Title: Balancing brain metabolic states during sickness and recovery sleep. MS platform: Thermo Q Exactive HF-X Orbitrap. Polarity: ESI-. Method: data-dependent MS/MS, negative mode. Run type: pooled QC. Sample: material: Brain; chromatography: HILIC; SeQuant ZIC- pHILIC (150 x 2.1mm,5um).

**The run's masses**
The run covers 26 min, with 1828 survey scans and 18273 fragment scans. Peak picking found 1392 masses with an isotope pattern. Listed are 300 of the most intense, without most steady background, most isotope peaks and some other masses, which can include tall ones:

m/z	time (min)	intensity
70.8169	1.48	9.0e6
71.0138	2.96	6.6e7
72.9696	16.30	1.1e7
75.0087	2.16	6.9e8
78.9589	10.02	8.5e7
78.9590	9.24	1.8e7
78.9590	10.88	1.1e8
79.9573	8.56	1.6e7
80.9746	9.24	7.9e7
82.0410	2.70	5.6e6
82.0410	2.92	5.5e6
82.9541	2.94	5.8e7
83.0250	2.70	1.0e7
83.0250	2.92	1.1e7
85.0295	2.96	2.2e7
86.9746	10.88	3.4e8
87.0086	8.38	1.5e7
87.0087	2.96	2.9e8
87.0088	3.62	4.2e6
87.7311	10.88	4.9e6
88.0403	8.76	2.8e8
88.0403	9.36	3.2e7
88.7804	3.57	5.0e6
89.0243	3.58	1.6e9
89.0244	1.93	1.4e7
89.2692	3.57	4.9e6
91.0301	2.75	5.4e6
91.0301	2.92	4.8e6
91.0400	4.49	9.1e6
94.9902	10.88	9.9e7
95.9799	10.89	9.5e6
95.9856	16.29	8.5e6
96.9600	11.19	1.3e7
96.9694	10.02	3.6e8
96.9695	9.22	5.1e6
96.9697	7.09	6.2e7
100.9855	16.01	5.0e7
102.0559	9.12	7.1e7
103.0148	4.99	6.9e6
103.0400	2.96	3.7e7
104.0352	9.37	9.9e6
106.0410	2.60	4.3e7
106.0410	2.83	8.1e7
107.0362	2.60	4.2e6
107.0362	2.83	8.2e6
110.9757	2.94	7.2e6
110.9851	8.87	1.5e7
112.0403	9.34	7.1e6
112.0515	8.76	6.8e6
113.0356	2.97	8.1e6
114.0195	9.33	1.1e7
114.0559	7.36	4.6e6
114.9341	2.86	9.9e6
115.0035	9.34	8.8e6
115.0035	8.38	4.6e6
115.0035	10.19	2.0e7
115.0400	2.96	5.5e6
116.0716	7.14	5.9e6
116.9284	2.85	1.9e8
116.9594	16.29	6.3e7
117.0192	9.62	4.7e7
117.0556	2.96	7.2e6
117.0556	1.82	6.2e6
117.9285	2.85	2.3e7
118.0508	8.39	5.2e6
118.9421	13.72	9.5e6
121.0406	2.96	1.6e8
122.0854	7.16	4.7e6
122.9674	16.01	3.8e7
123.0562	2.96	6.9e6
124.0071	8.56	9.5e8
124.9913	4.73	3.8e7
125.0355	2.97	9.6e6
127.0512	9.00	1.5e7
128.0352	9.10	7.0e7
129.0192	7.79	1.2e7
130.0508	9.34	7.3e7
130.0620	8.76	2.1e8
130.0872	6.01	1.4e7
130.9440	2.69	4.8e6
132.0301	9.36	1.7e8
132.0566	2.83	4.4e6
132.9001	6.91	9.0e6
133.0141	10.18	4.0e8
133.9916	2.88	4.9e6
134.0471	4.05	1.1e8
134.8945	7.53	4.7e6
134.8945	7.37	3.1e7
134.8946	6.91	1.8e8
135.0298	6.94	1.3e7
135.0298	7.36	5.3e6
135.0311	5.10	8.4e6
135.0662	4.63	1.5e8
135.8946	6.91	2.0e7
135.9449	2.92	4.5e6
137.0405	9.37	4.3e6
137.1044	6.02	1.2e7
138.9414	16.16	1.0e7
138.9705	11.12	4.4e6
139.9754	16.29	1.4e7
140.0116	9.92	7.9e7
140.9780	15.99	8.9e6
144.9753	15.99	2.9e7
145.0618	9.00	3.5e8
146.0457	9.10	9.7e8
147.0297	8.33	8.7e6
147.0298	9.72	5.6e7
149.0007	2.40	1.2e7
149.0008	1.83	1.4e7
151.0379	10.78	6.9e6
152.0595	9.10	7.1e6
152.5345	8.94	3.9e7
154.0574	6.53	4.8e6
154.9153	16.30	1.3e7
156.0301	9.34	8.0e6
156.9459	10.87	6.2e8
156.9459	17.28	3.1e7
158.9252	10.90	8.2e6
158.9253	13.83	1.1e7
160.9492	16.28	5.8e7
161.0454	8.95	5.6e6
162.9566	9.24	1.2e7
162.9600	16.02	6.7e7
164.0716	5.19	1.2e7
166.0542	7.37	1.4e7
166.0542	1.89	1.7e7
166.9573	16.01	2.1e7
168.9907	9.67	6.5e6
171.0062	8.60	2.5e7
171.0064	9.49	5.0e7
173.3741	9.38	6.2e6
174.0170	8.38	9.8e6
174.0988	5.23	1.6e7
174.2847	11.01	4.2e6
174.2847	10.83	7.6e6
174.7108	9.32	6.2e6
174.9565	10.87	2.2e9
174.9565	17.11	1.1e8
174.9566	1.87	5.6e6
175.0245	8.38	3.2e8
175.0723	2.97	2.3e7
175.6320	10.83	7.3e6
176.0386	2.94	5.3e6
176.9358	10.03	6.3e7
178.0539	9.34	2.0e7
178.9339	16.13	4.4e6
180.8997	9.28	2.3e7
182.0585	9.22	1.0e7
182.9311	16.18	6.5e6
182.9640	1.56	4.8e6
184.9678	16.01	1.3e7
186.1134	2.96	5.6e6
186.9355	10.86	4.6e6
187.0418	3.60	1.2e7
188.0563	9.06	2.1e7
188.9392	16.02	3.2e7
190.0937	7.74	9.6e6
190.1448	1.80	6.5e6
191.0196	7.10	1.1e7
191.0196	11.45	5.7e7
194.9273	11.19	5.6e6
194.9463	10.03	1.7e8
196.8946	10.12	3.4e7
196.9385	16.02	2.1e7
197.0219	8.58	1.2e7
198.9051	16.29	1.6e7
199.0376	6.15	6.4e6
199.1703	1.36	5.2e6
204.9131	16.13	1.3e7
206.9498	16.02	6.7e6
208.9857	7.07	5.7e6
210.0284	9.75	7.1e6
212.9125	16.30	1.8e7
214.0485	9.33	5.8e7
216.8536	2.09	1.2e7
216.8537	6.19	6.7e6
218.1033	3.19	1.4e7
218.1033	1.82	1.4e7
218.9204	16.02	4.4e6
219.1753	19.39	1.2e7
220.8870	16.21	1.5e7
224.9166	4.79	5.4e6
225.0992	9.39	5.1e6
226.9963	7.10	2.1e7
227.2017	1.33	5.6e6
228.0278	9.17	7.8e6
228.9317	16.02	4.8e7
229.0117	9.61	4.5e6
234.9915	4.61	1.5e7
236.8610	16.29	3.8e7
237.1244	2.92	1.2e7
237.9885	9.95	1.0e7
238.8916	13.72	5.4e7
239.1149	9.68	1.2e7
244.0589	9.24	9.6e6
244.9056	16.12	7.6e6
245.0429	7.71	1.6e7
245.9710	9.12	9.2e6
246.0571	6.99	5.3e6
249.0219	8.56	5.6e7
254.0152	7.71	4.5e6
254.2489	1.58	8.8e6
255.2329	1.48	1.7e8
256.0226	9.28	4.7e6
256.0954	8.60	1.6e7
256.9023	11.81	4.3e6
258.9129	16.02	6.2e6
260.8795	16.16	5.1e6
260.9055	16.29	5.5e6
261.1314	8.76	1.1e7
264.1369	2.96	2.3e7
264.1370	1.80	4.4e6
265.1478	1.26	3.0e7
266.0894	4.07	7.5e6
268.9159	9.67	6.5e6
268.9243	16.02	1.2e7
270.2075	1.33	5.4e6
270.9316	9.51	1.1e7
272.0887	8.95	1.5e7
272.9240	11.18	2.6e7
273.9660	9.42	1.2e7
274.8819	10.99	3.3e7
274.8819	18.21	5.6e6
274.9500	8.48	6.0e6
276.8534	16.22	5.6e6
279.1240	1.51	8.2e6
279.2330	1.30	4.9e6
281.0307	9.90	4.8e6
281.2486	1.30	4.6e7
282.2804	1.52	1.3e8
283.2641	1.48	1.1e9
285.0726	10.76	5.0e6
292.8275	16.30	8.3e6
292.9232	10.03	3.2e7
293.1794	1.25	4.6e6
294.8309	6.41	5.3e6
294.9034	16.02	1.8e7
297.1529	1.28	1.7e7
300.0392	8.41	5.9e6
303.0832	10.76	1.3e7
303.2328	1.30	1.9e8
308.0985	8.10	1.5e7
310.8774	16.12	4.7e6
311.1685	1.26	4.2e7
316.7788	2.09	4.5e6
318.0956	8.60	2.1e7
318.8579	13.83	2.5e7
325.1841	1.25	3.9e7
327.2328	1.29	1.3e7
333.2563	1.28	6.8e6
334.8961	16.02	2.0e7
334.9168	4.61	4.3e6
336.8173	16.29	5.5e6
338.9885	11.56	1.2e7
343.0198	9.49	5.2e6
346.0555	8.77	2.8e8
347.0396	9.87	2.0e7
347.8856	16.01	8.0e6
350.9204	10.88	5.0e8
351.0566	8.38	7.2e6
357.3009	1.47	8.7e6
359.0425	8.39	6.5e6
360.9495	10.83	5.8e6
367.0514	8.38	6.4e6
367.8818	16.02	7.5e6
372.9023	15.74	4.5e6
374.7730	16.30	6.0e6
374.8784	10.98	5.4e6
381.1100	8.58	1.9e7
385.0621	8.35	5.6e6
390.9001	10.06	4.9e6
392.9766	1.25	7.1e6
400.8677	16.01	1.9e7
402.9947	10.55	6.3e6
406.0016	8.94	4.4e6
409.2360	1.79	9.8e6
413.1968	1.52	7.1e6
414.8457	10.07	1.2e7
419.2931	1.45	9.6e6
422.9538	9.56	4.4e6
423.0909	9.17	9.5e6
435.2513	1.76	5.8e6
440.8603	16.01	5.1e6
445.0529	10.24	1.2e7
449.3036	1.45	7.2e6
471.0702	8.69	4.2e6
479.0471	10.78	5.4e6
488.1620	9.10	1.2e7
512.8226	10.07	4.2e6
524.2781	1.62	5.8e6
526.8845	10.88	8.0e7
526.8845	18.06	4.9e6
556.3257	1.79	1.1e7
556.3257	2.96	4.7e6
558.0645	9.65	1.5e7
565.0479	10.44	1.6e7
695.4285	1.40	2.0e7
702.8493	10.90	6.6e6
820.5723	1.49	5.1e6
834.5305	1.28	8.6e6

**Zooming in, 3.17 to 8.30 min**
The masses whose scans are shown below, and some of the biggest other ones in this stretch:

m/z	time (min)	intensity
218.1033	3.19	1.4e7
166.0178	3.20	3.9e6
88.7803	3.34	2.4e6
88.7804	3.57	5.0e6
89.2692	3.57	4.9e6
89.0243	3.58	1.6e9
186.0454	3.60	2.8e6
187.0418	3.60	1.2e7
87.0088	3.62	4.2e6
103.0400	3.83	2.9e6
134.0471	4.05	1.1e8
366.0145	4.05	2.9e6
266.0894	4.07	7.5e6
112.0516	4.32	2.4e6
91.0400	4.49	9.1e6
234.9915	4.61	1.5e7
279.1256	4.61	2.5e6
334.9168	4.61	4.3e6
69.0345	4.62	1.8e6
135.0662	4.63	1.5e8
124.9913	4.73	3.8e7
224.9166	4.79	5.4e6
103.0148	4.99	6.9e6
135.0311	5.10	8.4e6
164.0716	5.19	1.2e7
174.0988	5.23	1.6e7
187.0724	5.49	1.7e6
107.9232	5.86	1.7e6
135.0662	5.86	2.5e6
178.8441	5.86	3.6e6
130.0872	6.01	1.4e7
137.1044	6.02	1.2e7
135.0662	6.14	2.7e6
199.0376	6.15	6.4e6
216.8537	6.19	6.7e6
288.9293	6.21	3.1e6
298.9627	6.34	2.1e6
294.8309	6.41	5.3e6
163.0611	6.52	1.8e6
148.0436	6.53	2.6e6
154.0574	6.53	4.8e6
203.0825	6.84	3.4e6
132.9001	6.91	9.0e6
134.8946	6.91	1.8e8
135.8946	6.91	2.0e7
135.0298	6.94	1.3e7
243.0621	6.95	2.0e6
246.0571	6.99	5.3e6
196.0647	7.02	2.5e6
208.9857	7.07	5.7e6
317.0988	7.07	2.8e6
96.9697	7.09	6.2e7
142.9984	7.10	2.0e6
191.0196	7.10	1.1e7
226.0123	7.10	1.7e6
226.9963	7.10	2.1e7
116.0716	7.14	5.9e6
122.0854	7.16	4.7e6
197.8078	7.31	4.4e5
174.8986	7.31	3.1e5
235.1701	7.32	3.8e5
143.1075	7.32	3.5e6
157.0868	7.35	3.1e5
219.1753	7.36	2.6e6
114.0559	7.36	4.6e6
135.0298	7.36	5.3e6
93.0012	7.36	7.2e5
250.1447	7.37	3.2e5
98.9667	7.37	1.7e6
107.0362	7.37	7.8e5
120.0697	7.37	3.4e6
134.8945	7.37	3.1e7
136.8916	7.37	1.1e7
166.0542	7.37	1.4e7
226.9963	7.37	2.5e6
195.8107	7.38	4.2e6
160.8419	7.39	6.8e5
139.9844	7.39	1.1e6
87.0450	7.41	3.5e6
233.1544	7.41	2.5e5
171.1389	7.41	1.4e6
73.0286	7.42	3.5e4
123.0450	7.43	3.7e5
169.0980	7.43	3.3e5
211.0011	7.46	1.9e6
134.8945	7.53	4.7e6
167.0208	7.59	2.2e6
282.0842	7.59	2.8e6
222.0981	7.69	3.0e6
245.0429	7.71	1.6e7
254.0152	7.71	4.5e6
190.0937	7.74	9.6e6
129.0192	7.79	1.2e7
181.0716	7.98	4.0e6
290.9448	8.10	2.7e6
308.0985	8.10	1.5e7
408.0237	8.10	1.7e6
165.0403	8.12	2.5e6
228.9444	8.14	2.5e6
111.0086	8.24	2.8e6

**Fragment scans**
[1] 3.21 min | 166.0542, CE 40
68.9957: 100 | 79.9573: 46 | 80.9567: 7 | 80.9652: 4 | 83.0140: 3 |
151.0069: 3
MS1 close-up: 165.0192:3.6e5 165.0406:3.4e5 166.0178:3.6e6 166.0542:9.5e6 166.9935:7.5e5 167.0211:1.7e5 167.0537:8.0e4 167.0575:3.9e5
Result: Tentative composition C5H12NO3S-. A better scan would help confirm this. Much of the strong signal is not assigned to this ion.

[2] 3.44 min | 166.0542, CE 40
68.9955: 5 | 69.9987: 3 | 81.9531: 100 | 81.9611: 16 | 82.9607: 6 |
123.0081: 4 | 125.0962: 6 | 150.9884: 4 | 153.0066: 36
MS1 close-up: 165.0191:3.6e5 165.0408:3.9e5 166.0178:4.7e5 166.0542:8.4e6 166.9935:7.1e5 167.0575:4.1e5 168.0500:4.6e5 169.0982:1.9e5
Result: Tentative composition C5H12NO3S-. A better scan would help confirm this. Much of the strong signal is not assigned to this ion.

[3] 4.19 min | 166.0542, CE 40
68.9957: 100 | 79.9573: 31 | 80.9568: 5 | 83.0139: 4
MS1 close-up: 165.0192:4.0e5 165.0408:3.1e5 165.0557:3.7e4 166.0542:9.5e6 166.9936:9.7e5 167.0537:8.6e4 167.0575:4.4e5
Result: Tentative composition C5H12NO3S-. A better scan would help confirm this. Much of the strong signal is not assigned to this ion.

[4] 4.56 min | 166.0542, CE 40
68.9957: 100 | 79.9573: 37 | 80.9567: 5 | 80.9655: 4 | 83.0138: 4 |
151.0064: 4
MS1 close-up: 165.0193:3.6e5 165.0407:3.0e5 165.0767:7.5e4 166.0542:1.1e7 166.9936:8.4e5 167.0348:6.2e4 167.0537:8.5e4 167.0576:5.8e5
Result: Tentative composition C5H12NO3S-. A better scan would help confirm this. Much of the strong signal is not assigned to this ion.

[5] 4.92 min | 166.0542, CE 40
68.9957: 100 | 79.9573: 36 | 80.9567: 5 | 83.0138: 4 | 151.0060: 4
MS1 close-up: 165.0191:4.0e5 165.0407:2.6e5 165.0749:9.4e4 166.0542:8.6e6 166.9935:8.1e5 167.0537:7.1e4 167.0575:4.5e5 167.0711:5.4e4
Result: Tentative composition C5H12NO3S-. A better scan would help confirm this. Much of the strong signal is not assigned to this ion.

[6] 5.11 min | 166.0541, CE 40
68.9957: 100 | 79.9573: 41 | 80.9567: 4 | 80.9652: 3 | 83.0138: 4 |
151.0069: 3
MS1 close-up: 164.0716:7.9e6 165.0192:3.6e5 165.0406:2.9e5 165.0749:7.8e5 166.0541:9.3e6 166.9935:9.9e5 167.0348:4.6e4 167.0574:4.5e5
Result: Tentative composition C5H12NO3S-. A better scan would help confirm this. Much of the strong signal is not assigned to this ion.

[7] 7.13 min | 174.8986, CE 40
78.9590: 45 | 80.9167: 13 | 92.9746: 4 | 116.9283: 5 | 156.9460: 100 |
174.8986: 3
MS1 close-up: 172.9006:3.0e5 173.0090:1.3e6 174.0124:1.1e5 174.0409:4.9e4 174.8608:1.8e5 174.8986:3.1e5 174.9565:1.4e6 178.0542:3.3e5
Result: Reads as inorganic or metal-containing ion. The spectrum may be mixed.

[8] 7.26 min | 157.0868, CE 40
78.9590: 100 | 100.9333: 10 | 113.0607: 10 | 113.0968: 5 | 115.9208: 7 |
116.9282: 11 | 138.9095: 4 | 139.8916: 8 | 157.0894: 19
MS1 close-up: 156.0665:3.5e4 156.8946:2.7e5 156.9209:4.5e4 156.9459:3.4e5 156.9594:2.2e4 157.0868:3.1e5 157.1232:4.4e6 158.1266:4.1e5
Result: Reads as inorganic or metal-containing ion. The spectrum may be mixed.

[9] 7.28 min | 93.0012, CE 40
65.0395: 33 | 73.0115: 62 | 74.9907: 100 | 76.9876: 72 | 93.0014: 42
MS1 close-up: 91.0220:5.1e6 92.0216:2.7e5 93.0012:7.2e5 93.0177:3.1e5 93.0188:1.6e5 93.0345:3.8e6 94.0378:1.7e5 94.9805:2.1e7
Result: Tentative composition C2H5O2S-. This ion alone may not settle the call. The spectrum may be mixed.

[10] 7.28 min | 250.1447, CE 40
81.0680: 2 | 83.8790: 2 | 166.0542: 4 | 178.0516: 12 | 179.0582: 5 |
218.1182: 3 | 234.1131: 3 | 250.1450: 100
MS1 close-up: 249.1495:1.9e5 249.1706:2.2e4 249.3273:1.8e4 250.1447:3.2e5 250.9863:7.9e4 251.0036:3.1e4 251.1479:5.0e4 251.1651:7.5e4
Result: Likely formula C14H21NO3 ([M-H]-, ion C14H20NO3-).
Peaks:
  178.0516: C9H8NO3-
  179.0582: C9H9NO3-•
  218.1182: C13H16NO2-
  234.1131: C13H16NO3-
  250.1450: precursor

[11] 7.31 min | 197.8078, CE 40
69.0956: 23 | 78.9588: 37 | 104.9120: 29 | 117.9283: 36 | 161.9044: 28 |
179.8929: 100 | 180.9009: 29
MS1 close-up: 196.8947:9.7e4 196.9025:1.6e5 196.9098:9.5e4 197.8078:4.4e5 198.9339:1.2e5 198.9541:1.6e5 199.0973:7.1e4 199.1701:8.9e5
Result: Reads as inorganic or metal-containing ion.

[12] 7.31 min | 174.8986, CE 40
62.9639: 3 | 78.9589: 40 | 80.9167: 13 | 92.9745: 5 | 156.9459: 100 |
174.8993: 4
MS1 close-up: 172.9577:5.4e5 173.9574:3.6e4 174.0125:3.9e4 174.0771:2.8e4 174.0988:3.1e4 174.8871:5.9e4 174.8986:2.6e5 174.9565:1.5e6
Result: Reads as inorganic or metal-containing ion. The spectrum may be mixed.

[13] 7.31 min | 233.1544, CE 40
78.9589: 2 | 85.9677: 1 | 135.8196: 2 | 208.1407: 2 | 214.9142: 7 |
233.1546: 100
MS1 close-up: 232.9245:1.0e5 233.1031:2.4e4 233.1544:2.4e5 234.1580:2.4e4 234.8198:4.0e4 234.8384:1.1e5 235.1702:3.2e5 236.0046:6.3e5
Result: Tentative composition C15H21O2-.

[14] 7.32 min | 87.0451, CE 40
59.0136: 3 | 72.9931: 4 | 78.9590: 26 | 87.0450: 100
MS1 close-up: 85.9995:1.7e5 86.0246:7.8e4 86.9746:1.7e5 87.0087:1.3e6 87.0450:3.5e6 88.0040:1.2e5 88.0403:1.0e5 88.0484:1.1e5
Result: Likely formula C4H8O2 ([M-H]-, ion C4H7O2-).

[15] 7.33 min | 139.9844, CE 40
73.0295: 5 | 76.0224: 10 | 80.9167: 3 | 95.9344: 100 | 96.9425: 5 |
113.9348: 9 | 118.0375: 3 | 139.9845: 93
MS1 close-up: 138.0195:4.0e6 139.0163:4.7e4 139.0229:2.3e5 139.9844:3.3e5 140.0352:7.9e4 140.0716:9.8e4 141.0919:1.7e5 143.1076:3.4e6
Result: Tentatively [hydroxysulfonothioyl(methyl)amino]methane, CN(C)S(=O)(O)=S (C2H7NO2S2, [M-H]-).
Peaks:
  76.0224: C2H6NS-
  96.9425: HO2S2-
  139.9845: precursor
Ranked candidates for C2H7NO2S2 [M-H]-:
  0.50 [hydroxysulfonothioyl(methyl)amino]methane, CN(C)S(=O)(O)=S
  0.12 Thiotaurine, NCCS(=O)(O)=S
  0.04 (hydroxysulfonothioylamino)ethane, CCNS(=O)(O)=S
  0.34 other

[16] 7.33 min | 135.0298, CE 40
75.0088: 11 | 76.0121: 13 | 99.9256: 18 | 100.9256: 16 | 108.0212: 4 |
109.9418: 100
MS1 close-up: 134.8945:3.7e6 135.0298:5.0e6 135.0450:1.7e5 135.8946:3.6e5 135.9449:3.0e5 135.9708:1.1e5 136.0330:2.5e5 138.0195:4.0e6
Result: Tentative composition C4H7O5-. Much of the strong signal is not assigned to this ion.

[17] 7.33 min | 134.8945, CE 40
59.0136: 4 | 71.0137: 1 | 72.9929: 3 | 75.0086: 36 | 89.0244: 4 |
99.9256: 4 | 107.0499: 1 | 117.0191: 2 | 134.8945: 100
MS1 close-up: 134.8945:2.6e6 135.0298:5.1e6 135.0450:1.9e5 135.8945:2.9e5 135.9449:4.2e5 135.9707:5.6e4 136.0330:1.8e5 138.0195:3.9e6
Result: Unknown. The spectrum may be mixed.

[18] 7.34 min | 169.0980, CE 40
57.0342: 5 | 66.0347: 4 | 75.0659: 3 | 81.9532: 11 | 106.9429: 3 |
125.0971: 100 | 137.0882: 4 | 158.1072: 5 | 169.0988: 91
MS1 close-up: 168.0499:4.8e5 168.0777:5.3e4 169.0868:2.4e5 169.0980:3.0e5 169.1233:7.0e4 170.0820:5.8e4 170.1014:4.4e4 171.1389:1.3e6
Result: The ion is C8H13N2O2-. The spectrum may be mixed.

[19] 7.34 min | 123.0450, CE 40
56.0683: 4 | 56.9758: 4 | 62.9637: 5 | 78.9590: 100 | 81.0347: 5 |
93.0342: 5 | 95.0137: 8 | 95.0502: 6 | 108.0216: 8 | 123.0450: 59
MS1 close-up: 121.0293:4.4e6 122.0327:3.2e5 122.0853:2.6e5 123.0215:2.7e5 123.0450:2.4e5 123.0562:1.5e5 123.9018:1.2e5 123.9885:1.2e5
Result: Likely formula C7H8O2 ([M-H]-, ion C7H7O2-). The spectrum may be mixed.

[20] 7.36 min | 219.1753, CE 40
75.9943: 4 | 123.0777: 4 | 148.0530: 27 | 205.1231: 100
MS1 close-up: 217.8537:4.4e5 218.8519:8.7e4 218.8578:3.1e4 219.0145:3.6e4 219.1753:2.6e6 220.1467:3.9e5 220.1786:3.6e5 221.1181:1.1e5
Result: Tentative composition C15H23O-. Much of the strong signal is not assigned to this ion.

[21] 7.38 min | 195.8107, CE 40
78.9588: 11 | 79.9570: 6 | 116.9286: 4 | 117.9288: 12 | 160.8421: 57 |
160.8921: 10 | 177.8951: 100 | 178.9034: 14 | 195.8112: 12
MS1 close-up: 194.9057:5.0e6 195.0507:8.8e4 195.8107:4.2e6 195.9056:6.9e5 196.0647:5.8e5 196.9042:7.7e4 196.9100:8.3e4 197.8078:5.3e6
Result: Reads as inorganic or metal-containing ion.

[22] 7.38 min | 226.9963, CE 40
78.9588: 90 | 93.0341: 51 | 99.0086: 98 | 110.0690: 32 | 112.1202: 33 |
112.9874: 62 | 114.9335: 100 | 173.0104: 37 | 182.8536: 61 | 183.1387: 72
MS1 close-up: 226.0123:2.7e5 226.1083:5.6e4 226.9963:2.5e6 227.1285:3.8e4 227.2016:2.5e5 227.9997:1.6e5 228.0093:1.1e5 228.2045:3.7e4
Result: The ion is C6H8ClO7-. This ion alone may not settle the call.

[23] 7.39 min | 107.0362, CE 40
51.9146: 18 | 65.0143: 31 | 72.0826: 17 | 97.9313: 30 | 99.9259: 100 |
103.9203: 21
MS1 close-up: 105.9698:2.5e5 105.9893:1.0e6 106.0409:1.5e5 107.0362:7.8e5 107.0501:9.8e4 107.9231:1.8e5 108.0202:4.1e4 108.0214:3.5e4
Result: Tentative composition C4H3N4-.

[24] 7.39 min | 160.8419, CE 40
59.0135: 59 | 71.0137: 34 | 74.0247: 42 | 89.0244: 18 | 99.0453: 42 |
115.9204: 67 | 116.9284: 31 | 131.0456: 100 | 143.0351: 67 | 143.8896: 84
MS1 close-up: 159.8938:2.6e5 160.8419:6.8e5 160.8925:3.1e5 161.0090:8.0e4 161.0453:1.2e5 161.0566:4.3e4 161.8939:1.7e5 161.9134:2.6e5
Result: No confident match or formula.

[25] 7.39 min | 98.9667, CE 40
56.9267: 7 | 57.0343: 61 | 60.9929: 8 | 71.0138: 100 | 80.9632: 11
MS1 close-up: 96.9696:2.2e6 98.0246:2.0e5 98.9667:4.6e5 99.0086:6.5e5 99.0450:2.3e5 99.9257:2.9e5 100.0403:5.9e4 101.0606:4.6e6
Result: No confident match or formula. The spectrum may be mixed.

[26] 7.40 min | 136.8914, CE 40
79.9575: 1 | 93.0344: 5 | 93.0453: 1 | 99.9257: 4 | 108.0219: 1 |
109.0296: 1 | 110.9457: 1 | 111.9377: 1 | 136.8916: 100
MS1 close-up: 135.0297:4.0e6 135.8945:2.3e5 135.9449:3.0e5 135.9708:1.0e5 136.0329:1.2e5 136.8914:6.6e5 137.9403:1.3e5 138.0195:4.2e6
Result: Unknown.

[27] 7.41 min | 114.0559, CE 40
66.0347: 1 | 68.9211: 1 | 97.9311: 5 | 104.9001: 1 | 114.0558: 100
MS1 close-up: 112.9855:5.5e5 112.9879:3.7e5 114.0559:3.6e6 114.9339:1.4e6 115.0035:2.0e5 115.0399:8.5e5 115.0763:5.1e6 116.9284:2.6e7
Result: Likely formula C5H9NO2 ([M-H]-, ion C5H8NO2-).

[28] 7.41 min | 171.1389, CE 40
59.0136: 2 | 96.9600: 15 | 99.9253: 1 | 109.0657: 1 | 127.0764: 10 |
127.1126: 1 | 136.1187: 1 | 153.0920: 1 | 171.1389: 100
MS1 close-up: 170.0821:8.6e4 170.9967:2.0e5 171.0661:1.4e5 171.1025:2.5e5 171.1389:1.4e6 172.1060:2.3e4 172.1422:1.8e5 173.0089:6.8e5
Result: Likely formula C10H20O2 ([M-H]-, ion C10H19O2-).

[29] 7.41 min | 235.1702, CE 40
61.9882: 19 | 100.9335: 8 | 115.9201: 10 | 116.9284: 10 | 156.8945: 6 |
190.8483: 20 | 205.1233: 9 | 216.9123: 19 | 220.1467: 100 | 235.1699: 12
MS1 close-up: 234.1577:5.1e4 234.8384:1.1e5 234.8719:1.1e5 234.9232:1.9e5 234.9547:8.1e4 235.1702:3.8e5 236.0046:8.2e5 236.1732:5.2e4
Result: Tentative composition C15H23O2-. This spectrum alone may not be enough to confirm it. The spectrum may be mixed.
Peaks:
  205.1233: C13H17O2-
  220.1467: C14H20O2-•
  235.1699: precursor

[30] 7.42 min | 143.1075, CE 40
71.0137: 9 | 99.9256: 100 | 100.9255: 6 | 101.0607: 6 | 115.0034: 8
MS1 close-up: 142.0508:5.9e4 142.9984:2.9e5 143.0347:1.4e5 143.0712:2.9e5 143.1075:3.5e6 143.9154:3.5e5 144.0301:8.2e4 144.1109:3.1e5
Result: Likely formula C8H16O2 ([M-H]-, ion C8H15O2-). Much of the strong signal is not assigned to this ion.

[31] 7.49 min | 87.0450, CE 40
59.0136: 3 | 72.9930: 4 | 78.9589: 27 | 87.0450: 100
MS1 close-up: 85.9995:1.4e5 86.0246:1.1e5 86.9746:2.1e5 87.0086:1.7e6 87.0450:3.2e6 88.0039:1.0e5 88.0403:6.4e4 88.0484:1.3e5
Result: Likely formula C4H8O2 ([M-H]-, ion C4H7O2-).

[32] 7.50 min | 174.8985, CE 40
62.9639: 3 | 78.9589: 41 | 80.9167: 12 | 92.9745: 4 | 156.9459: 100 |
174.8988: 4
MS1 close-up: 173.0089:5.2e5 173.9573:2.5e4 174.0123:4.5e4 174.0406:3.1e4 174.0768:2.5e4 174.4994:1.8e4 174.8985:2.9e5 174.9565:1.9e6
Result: Reads as inorganic or metal-containing ion. The spectrum may be mixed.

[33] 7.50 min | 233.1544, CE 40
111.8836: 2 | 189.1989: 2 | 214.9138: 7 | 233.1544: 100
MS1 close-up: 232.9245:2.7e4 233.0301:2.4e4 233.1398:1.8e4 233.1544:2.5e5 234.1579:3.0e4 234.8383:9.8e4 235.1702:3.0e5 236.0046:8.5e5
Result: Tentative composition C15H21O2-.

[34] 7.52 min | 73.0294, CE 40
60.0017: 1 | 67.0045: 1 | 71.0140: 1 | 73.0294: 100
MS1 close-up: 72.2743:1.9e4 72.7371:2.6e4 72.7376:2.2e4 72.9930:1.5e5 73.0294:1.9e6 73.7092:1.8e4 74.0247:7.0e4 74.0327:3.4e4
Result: Likely formula C3H6O2 ([M-H]-, ion C3H5O2-).

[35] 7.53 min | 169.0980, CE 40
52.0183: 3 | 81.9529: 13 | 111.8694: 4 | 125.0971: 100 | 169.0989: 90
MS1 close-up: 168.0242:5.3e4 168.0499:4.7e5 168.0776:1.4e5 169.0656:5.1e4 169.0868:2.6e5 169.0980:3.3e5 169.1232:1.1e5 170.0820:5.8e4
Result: The ion is C8H13N2O2-. The spectrum may be mixed.

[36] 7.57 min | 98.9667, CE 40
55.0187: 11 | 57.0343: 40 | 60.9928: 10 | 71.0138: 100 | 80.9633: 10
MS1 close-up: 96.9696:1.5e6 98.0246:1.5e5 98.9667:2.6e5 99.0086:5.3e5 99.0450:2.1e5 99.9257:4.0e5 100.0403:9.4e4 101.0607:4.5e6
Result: No annotation. The spectrum may be mixed.

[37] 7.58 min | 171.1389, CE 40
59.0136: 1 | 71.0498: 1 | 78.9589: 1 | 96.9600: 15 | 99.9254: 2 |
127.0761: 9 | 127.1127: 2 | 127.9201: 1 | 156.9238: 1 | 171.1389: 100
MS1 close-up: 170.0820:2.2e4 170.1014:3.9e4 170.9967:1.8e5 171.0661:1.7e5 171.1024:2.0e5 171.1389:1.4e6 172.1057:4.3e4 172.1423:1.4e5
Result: Likely formula C10H20O2 ([M-H]-, ion C10H19O2-).

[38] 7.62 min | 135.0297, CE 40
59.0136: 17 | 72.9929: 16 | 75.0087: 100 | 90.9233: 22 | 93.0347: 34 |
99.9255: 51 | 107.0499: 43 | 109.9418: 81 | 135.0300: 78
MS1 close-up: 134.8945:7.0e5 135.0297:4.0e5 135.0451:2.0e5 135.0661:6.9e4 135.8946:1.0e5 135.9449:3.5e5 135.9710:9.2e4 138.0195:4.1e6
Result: The ion is C4H7O5-. The spectrum may be mixed.

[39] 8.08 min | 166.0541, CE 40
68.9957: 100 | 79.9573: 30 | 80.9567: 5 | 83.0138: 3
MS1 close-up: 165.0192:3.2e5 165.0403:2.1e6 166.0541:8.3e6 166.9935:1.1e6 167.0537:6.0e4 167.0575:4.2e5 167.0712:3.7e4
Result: Tentative composition C5H12NO3S-. A better scan would help confirm this. Much of the strong signal is not assigned to this ion.

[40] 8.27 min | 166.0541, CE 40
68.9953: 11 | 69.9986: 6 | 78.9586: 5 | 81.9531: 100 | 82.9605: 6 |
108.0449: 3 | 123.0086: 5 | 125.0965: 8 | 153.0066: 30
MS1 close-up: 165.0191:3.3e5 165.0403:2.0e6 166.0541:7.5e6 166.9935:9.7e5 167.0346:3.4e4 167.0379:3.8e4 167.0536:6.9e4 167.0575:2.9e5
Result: Tentative composition C5H12NO3S-. A better scan would help confirm this. Much of the strong signal is not assigned to this ion.

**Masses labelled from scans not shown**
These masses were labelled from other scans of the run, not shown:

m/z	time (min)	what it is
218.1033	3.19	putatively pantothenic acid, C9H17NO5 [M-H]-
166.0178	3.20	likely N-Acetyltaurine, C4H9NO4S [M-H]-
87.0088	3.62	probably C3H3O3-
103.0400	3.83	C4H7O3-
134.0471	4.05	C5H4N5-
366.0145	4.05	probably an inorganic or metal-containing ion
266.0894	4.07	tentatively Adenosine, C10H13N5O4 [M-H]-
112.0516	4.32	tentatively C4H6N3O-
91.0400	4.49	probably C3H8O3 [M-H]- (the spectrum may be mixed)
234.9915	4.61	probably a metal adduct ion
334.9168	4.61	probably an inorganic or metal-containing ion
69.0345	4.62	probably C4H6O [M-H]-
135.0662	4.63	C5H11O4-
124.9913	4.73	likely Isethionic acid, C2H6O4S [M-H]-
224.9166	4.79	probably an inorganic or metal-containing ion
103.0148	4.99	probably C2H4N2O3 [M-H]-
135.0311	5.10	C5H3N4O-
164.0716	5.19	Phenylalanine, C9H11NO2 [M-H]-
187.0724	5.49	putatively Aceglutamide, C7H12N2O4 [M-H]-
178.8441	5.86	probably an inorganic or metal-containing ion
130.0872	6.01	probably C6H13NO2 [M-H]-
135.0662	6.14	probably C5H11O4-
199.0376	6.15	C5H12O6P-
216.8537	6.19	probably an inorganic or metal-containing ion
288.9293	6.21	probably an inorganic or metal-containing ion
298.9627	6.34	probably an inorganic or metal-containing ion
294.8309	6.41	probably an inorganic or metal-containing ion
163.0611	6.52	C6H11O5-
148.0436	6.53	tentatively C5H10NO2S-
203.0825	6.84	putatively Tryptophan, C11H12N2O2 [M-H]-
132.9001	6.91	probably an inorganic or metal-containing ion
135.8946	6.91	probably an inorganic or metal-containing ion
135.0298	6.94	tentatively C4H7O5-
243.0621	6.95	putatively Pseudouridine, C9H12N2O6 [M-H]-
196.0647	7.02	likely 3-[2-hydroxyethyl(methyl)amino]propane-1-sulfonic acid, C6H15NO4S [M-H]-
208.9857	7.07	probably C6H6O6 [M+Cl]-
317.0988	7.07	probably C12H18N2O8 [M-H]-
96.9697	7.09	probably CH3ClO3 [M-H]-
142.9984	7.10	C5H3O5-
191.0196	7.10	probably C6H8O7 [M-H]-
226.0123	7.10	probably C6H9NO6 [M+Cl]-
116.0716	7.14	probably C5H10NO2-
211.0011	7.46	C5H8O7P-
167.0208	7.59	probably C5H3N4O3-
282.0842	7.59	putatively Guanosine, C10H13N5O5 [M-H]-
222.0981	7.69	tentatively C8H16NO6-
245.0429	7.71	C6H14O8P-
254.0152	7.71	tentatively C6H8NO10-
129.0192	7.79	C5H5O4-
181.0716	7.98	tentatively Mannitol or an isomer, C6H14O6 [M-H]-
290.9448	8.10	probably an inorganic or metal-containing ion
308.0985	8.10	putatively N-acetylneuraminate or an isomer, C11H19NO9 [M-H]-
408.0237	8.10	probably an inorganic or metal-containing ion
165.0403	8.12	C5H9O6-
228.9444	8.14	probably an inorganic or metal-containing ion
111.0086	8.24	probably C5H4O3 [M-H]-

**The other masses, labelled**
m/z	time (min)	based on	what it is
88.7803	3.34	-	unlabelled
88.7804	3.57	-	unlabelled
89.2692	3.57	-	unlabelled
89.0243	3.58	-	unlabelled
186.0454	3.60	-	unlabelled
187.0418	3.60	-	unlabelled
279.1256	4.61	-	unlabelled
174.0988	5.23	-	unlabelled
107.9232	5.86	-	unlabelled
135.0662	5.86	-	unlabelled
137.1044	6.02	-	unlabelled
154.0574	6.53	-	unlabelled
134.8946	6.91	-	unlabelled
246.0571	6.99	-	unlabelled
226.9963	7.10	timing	probably [M+Cl]- of the molecule that gives 191.0196 (C6H8O7)
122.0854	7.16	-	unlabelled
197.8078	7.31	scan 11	probably an inorganic or metal-containing ion
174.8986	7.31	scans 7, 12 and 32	probably an inorganic or metal-containing ion
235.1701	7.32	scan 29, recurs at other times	tentatively C15H23O2- (the spectrum may be mixed) (perhaps background, or a peak's tail)
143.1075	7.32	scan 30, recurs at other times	probably C8H16O2 [M-H]- (the spectrum may be mixed) (perhaps background, or a peak's tail)
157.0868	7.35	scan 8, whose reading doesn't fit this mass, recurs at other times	unlabelled (perhaps background, or a peak's tail)
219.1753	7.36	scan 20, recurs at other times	tentatively C15H23O- (the spectrum may be mixed) (perhaps background, or a peak's tail)
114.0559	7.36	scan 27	probably C5H9NO2 [M-H]-
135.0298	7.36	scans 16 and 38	tentatively C4H7O5- (the spectrum may be mixed)
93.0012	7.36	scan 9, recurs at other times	tentatively C2H5O2S- (the spectrum may be mixed) (perhaps background, or a peak's tail)
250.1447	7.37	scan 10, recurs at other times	probably C14H21NO3 [M-H]- (perhaps background, or a peak's tail)
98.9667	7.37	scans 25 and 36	unlabelled
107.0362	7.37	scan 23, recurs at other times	tentatively C4H3N4- (perhaps background, or a peak's tail)
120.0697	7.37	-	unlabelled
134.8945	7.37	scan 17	unlabelled
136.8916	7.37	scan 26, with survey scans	probably an isotope peak of 134.8945
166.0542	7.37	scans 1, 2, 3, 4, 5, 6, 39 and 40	tentatively C5H12NO3S- (the spectrum may be mixed)
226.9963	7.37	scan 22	probably C6H8ClO7-
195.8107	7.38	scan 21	probably an inorganic or metal-containing ion
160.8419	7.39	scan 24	unlabelled
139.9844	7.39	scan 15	tentatively [hydroxysulfonothioyl(methyl)amino]methane, C2H7NO2S2 [M-H]-
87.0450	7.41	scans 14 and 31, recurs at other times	probably C4H8O2 [M-H]- (perhaps background, or a peak's tail)
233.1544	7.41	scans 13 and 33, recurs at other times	tentatively C15H21O2- (perhaps background, or a peak's tail)
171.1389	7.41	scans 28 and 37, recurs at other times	probably C10H20O2 [M-H]- (perhaps background, or a peak's tail)
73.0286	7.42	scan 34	probably C3H6O2 [M-H]-
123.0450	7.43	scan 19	probably C7H8O2 [M-H]- (the spectrum may be mixed)
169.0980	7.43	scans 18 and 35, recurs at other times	probably C8H13N2O2- (the spectrum may be mixed) (perhaps background, or a peak's tail)
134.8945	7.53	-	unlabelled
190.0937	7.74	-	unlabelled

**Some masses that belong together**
- At 7.10 min, 2 masses probably come from one molecule, C6H8O7: 191.0196 [M-H]- and 226.9963 [M+Cl]-.